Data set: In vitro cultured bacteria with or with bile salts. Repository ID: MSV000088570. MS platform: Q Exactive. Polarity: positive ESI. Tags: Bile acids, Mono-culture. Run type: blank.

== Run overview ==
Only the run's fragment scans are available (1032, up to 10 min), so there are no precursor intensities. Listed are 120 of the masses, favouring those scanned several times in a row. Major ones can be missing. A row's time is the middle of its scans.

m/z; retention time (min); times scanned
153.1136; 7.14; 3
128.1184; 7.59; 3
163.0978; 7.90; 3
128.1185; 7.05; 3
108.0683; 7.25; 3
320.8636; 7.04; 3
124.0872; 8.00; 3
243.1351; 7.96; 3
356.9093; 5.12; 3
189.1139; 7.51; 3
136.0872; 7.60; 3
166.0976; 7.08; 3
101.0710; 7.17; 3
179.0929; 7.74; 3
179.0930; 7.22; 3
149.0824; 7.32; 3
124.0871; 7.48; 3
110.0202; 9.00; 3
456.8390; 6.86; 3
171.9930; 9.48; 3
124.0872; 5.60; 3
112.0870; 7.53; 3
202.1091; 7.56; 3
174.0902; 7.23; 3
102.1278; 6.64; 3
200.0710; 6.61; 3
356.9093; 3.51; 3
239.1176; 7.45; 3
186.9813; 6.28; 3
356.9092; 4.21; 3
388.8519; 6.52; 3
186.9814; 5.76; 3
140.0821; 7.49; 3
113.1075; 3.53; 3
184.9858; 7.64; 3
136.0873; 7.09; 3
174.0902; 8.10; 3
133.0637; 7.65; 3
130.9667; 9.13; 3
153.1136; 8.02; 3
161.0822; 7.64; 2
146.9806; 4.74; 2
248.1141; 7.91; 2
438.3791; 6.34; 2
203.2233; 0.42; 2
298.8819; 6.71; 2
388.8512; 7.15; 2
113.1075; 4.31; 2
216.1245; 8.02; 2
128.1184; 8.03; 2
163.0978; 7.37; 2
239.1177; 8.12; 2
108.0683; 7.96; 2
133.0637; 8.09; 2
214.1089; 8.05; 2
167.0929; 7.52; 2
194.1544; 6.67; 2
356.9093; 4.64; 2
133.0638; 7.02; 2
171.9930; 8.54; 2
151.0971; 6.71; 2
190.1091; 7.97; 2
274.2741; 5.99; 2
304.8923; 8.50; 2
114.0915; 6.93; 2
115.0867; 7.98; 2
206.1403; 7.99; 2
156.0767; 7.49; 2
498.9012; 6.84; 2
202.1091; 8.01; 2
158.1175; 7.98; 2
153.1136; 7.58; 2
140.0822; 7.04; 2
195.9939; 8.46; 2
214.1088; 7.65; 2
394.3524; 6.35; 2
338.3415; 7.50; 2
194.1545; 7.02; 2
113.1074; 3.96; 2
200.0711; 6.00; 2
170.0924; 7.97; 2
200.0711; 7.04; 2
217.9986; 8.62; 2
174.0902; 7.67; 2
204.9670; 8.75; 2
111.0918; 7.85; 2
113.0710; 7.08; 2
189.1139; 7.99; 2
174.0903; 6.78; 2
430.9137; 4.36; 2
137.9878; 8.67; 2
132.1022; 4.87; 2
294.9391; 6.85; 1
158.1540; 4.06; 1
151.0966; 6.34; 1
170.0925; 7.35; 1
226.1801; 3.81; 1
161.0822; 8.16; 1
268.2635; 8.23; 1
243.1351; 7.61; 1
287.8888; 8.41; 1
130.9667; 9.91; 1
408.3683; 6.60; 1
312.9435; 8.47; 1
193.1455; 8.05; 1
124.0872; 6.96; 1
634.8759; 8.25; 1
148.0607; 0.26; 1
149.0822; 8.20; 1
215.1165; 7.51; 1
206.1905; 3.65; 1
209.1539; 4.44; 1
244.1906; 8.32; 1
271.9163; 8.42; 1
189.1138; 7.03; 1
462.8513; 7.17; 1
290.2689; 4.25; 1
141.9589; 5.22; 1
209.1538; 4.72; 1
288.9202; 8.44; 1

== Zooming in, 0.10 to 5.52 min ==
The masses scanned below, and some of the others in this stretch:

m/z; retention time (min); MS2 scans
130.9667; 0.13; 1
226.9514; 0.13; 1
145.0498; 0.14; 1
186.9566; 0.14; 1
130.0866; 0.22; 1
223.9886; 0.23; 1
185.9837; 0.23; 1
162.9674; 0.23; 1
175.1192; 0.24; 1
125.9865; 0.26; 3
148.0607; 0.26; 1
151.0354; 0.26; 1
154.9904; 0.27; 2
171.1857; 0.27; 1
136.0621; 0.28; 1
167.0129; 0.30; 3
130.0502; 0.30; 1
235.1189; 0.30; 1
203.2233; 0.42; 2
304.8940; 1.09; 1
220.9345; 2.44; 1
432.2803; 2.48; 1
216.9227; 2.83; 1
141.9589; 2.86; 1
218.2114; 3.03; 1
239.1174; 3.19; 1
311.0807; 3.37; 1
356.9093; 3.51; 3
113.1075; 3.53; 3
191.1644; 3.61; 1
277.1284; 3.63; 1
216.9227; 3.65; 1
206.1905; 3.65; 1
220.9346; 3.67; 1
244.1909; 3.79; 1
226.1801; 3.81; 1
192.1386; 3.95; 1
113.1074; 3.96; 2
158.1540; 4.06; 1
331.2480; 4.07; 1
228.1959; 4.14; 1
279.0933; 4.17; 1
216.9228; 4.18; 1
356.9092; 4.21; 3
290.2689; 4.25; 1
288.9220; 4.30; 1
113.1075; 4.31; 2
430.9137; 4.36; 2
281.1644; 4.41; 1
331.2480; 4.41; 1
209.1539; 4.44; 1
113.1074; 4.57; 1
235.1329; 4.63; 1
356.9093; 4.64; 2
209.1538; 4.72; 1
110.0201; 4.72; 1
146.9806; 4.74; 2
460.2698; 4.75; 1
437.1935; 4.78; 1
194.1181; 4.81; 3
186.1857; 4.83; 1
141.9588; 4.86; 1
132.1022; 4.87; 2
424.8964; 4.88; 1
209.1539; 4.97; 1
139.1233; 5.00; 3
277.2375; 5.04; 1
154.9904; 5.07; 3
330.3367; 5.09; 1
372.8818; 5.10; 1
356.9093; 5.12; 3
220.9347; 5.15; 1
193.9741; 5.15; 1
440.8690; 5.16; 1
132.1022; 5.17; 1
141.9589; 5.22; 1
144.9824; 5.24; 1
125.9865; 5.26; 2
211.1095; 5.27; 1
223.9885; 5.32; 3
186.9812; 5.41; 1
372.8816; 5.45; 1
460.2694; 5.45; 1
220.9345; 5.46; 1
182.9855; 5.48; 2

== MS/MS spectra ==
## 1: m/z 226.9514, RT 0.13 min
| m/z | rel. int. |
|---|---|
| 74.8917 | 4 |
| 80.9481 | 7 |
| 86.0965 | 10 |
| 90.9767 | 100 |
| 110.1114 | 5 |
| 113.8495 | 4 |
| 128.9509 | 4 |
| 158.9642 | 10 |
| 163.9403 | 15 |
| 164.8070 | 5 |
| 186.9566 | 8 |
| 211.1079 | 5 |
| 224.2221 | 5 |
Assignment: Reads as salt cluster ion.

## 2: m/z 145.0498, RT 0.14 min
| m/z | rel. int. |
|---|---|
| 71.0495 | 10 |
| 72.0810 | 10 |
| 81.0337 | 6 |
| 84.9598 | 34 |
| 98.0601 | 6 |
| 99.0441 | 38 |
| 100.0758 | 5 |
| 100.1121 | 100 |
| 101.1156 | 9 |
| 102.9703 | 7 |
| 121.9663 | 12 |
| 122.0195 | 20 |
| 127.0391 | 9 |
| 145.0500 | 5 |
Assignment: The ion is C6H9O4+. Some main peaks are unassigned, so the spectrum may be mixed.

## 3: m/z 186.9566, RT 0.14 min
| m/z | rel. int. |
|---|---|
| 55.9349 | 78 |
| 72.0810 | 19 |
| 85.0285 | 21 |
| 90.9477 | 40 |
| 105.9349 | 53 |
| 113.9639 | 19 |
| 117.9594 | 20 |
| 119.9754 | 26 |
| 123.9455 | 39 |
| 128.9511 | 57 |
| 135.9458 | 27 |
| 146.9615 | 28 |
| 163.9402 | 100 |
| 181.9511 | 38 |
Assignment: Reads as inorganic or metal-containing ion.

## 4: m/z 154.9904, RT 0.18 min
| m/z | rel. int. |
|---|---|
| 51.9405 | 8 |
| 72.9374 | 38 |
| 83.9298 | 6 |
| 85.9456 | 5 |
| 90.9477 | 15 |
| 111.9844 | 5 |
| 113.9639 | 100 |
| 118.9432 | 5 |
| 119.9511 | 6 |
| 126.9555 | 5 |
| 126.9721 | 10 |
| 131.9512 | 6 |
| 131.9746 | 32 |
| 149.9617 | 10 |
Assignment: Reads as inorganic or metal-containing ion.

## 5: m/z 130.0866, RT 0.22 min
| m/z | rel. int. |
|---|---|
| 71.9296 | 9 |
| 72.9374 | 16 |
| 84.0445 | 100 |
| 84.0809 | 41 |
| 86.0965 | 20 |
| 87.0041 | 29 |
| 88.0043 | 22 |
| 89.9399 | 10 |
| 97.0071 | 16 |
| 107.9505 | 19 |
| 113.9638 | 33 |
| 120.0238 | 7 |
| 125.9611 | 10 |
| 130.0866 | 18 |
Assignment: Ion C6H12NO2+, likely [M+H]+ of C6H11NO2; structure open.
Peak formulas, by exact mass: 84.0445: C4H6NO+; 84.0809: C5H10N+; 86.0965: C5H12N+; 130.0866: C6H12NO2+ (precursor)
Chance of each structure for C6H11NO2 [M+H]+: Pipecolic acid, O=C(O)C1CCCCN1 (6%); 2-imino-3-methylpentanoic acid, CCC(C)C(=N)C(=O)O (5%); 2-iminohexanoic acid, CCCCC(=N)C(=O)O (5%); not listed (84%)

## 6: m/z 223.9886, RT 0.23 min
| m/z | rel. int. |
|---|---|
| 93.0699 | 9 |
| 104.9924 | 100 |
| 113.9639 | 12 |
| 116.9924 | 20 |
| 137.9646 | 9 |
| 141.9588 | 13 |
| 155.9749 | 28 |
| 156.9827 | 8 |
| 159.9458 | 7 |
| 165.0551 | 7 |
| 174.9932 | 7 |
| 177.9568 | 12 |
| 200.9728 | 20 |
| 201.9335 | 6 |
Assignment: Reads as inorganic or metal-containing ion.

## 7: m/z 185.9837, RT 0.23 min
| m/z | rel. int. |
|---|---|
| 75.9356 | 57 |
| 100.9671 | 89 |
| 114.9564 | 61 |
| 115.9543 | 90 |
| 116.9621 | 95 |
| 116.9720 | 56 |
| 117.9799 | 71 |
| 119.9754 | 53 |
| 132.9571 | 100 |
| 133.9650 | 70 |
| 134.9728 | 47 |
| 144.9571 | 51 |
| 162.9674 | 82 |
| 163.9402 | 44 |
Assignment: Reads as inorganic or metal-containing ion.

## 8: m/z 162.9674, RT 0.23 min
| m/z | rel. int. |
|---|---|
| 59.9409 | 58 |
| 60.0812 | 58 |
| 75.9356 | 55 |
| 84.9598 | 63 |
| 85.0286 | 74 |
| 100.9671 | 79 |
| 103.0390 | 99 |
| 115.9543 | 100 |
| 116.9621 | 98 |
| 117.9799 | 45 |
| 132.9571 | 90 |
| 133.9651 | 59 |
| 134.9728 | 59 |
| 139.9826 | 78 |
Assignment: Reads as inorganic or metal-containing ion.

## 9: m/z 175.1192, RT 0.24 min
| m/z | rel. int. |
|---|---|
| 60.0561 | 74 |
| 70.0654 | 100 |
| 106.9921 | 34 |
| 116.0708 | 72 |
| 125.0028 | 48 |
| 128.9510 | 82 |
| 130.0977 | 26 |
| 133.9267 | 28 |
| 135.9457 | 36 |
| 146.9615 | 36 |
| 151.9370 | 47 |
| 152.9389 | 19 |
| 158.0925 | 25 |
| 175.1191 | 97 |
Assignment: [M+H]+ of C6H14N4O2; a weak lead is Arginine, NC(N)=NCCCC(N)C(=O)O or something close to it. Some main peaks are unassigned, so the spectrum may be mixed.

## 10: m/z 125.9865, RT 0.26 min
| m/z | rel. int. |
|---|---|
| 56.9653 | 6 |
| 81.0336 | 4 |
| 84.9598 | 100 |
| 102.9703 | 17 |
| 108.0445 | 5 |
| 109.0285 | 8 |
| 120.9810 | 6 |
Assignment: Reads as calcium adduct ion (CaC3H4NO2+).

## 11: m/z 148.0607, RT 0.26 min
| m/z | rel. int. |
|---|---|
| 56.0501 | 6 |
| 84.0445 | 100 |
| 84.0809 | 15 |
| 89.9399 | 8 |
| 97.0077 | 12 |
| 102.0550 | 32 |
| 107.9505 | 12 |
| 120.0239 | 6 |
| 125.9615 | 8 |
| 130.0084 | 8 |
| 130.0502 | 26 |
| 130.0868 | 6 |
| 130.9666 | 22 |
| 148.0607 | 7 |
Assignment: [M+H]+ of C5H9NO4, probably glutamic acid, NC(CCC(=O)O)C(=O)O. Likely class: Carboxylic acids and derivatives. This scan alone may not settle the call.
Peak formulas, by exact mass: 56.0501: C3H6N+; 84.0445: C4H6NO+; 102.0550: C4H8NO2+; 130.0502: C5H8NO3+; 148.0607: C5H10NO4+ (precursor)
Chance of each structure for C5H9NO4 [M+H]+: glutamic acid, NC(CCC(=O)O)C(=O)O (88%); not listed (12%)

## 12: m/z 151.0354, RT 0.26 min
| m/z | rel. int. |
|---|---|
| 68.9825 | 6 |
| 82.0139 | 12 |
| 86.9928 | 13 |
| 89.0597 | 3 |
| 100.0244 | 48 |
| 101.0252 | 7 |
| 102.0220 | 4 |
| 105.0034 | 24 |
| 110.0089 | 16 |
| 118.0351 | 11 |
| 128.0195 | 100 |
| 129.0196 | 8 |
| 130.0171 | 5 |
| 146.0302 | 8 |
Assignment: Reads as magnesium adduct ion (MgC5H7N2O2+).

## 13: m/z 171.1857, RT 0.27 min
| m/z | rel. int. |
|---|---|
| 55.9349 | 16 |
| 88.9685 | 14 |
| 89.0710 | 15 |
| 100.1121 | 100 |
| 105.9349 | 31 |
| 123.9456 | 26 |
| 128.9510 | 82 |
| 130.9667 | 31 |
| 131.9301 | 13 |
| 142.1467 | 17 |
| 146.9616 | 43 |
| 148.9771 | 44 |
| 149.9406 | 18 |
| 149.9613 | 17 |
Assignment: Ion C10H23N2+, likely [M+H]+ of C10H22N2; structure open. Some main peaks are unassigned, so the spectrum may be mixed.

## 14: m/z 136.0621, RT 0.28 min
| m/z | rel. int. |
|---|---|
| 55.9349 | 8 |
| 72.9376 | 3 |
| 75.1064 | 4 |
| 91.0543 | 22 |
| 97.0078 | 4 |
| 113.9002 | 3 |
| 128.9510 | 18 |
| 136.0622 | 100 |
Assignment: Best ion formula, uncertain: C5H6N5+.

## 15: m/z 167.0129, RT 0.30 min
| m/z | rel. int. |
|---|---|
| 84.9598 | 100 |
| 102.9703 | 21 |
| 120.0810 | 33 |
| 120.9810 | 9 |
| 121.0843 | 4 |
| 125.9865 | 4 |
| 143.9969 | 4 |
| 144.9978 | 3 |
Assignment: Reads as calcium adduct ion (CaC5H7N2O2+).

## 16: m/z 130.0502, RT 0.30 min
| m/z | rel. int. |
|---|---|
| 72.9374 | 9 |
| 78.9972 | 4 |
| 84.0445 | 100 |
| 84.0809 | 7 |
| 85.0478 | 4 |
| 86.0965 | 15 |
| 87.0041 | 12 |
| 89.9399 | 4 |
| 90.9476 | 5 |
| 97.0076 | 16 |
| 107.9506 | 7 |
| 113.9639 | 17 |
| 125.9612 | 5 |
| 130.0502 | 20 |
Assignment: Elutes with scan 11, and together they fit one molecule, C5H9NO4, as [M+H]+ there and [M+H-H2O]+ here. The ion is then C5H8NO3+.
Peak formulas, by exact mass: 84.0445: C4H6NO+; 130.0502: C5H8NO3+ (precursor)
Chance of each structure: Pyroglutamic acid, O=C1CCC(C(=O)O)N1 as [M+H]+ (25%); 4-hydroxy-2,3-dihydro-1H-pyrrole-2-carboxylic acid, O=C(O)C1CC(O)=CN1 as [M+H]+ (7%); glutamic acid, NC(CCC(=O)O)C(=O)O as [M+H-H2O]+ (7%); not listed (61%)

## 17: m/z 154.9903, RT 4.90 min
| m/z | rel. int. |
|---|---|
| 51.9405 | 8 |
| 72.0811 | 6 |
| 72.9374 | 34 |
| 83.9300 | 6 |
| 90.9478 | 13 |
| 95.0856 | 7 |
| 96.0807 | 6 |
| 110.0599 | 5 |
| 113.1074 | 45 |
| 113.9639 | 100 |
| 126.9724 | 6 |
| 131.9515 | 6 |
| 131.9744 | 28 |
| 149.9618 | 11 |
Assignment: Reads as inorganic or metal-containing ion.

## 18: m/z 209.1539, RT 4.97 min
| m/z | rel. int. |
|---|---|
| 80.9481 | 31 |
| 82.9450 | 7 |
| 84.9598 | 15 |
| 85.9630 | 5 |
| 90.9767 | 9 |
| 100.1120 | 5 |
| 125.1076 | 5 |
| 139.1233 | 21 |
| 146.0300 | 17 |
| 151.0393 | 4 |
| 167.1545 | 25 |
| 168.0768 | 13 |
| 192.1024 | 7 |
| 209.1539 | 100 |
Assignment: By mass alone: 167.1545 C10H19N2+, 139.1233 C8H15N2+, 100.1120 C6H14N+. No formula scored well. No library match.

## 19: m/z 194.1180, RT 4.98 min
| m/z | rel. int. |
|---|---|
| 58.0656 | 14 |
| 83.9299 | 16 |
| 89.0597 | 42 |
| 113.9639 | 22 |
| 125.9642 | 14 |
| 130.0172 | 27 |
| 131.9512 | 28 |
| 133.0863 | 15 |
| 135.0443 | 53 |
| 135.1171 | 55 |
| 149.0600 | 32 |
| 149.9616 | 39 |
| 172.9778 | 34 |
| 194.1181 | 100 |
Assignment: Best ion formula, uncertain: C11H16NO2+. This scan alone may not settle the call.

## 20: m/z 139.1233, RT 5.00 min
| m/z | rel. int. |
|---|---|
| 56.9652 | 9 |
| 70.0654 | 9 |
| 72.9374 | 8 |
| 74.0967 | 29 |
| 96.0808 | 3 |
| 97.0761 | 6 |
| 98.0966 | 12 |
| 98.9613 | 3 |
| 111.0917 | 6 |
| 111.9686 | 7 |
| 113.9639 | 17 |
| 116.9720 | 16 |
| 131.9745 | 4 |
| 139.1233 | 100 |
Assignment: Best ion formula, uncertain: C8H15N2+. This scan alone may not settle the call.

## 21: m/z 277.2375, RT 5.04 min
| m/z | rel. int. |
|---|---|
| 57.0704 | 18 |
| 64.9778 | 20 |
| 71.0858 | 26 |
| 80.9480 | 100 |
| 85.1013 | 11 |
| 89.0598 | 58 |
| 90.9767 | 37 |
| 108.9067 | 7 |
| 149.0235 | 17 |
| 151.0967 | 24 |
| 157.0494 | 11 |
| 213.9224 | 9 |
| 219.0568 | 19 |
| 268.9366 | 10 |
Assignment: The ion is C15H33O4+. Some main peaks are unassigned, so the spectrum may be mixed.

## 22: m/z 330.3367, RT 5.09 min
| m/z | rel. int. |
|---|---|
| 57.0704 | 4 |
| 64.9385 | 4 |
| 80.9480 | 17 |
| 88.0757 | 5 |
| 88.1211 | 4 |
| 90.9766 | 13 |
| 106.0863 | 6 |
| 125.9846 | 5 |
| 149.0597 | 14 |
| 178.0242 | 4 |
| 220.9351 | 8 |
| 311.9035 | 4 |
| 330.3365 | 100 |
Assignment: The ion is C20H44NO2+. This scan alone may not settle the call.

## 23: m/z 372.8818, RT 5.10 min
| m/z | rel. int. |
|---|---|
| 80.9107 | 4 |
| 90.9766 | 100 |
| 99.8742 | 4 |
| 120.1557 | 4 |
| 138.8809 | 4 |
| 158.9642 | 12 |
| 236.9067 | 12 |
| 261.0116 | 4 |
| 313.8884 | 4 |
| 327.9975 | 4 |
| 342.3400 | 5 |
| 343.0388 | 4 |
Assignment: Reads as inorganic or metal-containing ion.

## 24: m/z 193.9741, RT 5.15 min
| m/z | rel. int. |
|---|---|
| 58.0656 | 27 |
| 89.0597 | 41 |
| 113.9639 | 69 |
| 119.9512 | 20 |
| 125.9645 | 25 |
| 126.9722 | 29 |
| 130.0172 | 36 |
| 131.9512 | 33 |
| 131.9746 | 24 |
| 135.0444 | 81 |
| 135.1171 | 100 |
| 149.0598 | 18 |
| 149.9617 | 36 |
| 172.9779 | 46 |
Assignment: Reads as inorganic or metal-containing ion. This scan alone may not settle the call.

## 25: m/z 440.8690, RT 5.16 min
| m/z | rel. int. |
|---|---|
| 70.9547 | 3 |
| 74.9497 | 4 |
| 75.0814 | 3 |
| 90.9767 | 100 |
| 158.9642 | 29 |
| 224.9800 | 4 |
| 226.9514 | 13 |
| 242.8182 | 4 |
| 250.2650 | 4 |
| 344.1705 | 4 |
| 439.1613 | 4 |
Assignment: Reads as inorganic or metal-containing ion.

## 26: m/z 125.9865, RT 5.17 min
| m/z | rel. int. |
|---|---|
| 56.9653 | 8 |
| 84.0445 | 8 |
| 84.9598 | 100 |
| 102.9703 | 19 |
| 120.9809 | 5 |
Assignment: Reads as calcium adduct ion (CaC3H4NO2+).

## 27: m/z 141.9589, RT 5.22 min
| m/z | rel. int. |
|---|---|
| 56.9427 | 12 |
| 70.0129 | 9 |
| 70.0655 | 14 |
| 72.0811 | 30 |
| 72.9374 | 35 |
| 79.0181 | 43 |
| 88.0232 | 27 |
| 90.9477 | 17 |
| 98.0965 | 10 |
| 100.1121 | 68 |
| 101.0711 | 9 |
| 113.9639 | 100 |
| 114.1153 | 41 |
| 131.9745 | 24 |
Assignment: Reads as inorganic or metal-containing ion. This scan alone may not settle the call.

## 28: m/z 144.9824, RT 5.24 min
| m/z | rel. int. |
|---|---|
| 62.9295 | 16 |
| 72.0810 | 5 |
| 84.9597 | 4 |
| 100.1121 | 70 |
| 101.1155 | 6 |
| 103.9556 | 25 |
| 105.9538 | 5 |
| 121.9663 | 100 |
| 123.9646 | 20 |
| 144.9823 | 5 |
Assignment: Reads as inorganic or metal-containing ion. This scan alone may not settle the call.

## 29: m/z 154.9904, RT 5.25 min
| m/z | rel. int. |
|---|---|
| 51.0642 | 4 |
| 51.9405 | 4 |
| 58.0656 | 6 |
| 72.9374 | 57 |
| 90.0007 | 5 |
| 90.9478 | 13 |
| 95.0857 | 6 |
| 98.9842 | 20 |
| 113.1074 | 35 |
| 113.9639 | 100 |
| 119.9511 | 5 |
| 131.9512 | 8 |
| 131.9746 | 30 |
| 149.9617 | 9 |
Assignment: Reads as inorganic or metal-containing ion.

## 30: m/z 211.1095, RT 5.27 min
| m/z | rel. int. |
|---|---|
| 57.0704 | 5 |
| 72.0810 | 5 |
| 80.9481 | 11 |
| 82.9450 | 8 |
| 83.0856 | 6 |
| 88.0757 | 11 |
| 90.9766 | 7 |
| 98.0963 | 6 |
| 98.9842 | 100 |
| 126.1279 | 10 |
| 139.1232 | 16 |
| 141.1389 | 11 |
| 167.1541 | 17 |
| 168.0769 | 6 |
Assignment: [M+H]+ of C8H19O4P; a weak lead is Di-n-butyl phosphate, CCCCOP(=O)(O)OCCCC or something close to it. Likely class: Organic phosphoric acids and derivatives.
Peak formulas, by exact mass: 57.0704: C4H9+; 83.0856: C6H11+; 98.9842: H4O4P+
Chance of each structure for C8H19O4P [M+H]+: Di-n-butyl phosphate, CCCCOP(=O)(O)OCCCC (41%); 2-Ethylhexyl dihydrogen phosphate, CCCCC(CC)COP(=O)(O)O (8%); Octyl dihydrogen phosphate, CCCCCCCCOP(=O)(O)O (6%); not listed (45%)

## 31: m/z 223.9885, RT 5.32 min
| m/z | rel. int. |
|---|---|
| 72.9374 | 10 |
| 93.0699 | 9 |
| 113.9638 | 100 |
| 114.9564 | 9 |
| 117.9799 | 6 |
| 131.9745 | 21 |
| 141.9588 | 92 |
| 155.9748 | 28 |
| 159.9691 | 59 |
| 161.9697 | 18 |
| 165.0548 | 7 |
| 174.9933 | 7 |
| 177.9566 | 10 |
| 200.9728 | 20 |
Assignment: Reads as inorganic or metal-containing ion.

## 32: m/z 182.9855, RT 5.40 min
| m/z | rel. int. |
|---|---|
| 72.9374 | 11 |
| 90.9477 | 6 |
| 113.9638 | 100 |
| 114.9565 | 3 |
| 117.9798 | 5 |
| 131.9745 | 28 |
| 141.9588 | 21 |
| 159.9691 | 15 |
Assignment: Reads as inorganic or metal-containing ion.

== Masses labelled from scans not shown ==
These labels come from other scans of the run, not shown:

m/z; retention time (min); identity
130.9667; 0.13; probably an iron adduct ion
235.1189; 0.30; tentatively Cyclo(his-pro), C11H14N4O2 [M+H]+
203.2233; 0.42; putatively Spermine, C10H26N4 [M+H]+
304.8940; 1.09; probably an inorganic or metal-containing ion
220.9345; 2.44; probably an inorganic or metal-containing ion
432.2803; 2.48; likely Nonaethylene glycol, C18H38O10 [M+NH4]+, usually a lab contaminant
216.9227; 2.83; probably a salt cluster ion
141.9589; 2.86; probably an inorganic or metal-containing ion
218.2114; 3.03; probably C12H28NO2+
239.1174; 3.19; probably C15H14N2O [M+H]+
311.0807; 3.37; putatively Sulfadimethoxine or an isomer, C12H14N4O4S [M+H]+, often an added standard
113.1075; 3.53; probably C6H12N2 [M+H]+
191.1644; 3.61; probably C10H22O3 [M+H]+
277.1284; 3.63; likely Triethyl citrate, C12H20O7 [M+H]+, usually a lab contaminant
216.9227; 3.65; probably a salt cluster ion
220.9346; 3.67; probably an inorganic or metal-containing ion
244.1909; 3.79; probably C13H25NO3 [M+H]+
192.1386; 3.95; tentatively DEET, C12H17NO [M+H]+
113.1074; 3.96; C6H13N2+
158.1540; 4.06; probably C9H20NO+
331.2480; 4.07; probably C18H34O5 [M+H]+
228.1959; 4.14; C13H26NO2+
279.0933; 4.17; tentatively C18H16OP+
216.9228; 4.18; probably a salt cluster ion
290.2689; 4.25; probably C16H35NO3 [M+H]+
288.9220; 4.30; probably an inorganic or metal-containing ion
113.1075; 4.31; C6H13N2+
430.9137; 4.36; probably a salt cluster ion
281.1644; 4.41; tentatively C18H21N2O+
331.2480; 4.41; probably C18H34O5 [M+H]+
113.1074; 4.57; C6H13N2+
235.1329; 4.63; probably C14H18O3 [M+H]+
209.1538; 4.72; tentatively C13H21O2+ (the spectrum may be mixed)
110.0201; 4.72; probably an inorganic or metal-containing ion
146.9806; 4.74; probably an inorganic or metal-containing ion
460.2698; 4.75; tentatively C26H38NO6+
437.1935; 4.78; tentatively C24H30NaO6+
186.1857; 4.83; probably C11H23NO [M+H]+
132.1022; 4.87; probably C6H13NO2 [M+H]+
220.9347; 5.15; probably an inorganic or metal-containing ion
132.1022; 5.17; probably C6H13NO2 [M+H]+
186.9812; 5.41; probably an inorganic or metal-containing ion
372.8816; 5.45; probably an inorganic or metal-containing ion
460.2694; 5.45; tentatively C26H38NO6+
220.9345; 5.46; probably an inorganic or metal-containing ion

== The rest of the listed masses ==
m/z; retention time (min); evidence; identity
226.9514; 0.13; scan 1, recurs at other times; probably a salt cluster ion (perhaps background, or a peak's tail)
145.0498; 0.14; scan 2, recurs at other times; probably C6H9O4+ (the spectrum may be mixed) (perhaps background, or a peak's tail)
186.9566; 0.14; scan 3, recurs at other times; probably an inorganic or metal-containing ion (perhaps background, or a peak's tail)
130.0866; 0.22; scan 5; probably C6H11NO2 [M+H]+
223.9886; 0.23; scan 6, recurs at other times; probably an inorganic or metal-containing ion (perhaps background, or a peak's tail)
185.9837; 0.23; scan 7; probably an inorganic or metal-containing ion
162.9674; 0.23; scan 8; probably an inorganic or metal-containing ion
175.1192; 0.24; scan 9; tentatively Arginine or an isomer, C6H14N4O2 [M+H]+ (the spectrum may be mixed)
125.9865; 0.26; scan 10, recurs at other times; probably a calcium adduct ion (perhaps background, or a peak's tail)
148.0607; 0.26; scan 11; likely glutamic acid, C5H9NO4 [M+H]+
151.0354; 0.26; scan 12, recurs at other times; probably a magnesium adduct ion (perhaps background, or a peak's tail)
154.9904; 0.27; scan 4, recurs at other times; probably an inorganic or metal-containing ion (perhaps background, or a peak's tail)
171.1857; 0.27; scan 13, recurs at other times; probably C10H22N2 [M+H]+ (the spectrum may be mixed) (perhaps background, or a peak's tail)
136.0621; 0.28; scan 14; tentatively C5H6N5+
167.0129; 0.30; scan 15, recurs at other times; probably a calcium adduct ion (perhaps background, or a peak's tail)
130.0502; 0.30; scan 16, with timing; probably [M+H-H2O]+ of the molecule that gives 148.0607 (likely glutamic acid)
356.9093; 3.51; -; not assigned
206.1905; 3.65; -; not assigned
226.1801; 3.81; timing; probably [M+H-H2O]+ of the molecule that gives 244.1909 (C13H25NO3)
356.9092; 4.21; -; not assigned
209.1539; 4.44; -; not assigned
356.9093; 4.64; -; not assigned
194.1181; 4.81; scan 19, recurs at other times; tentatively C11H16NO2+ (perhaps background, or a peak's tail)
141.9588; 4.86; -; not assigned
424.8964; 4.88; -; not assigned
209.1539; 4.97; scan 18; not assigned
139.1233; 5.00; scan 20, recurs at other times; tentatively C8H15N2+ (perhaps background, or a peak's tail)
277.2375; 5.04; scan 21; probably C15H33O4+ (the spectrum may be mixed)
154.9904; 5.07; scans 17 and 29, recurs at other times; probably an inorganic or metal-containing ion (perhaps background, or a peak's tail)
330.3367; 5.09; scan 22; probably C20H44NO2+
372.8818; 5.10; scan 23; probably an inorganic or metal-containing ion
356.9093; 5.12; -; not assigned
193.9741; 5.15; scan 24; probably an inorganic or metal-containing ion
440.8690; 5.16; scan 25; probably an inorganic or metal-containing ion
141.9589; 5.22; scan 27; probably an inorganic or metal-containing ion
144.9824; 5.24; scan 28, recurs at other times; probably an inorganic or metal-containing ion (perhaps background, or a peak's tail)
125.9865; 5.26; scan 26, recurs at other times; probably a calcium adduct ion (perhaps background, or a peak's tail)
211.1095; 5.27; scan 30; tentatively Di-n-butyl phosphate or an isomer, C8H19O4P [M+H]+, usually a lab contaminant
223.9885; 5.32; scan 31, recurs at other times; probably an inorganic or metal-containing ion (perhaps background, or a peak's tail)
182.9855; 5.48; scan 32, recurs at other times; probably an inorganic or metal-containing ion (perhaps background, or a peak's tail)

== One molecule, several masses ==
- At 0.26 min, 2 masses probably come from one molecule, likely glutamic acid (C5H9NO4): 148.0607 [M+H]+ and 130.0502 [M+H-H2O]+.
- At 3.79 min, 2 masses probably come from one molecule, C13H25NO3: 244.1909 [M+H]+ and 226.1801 [M+H-H2O]+.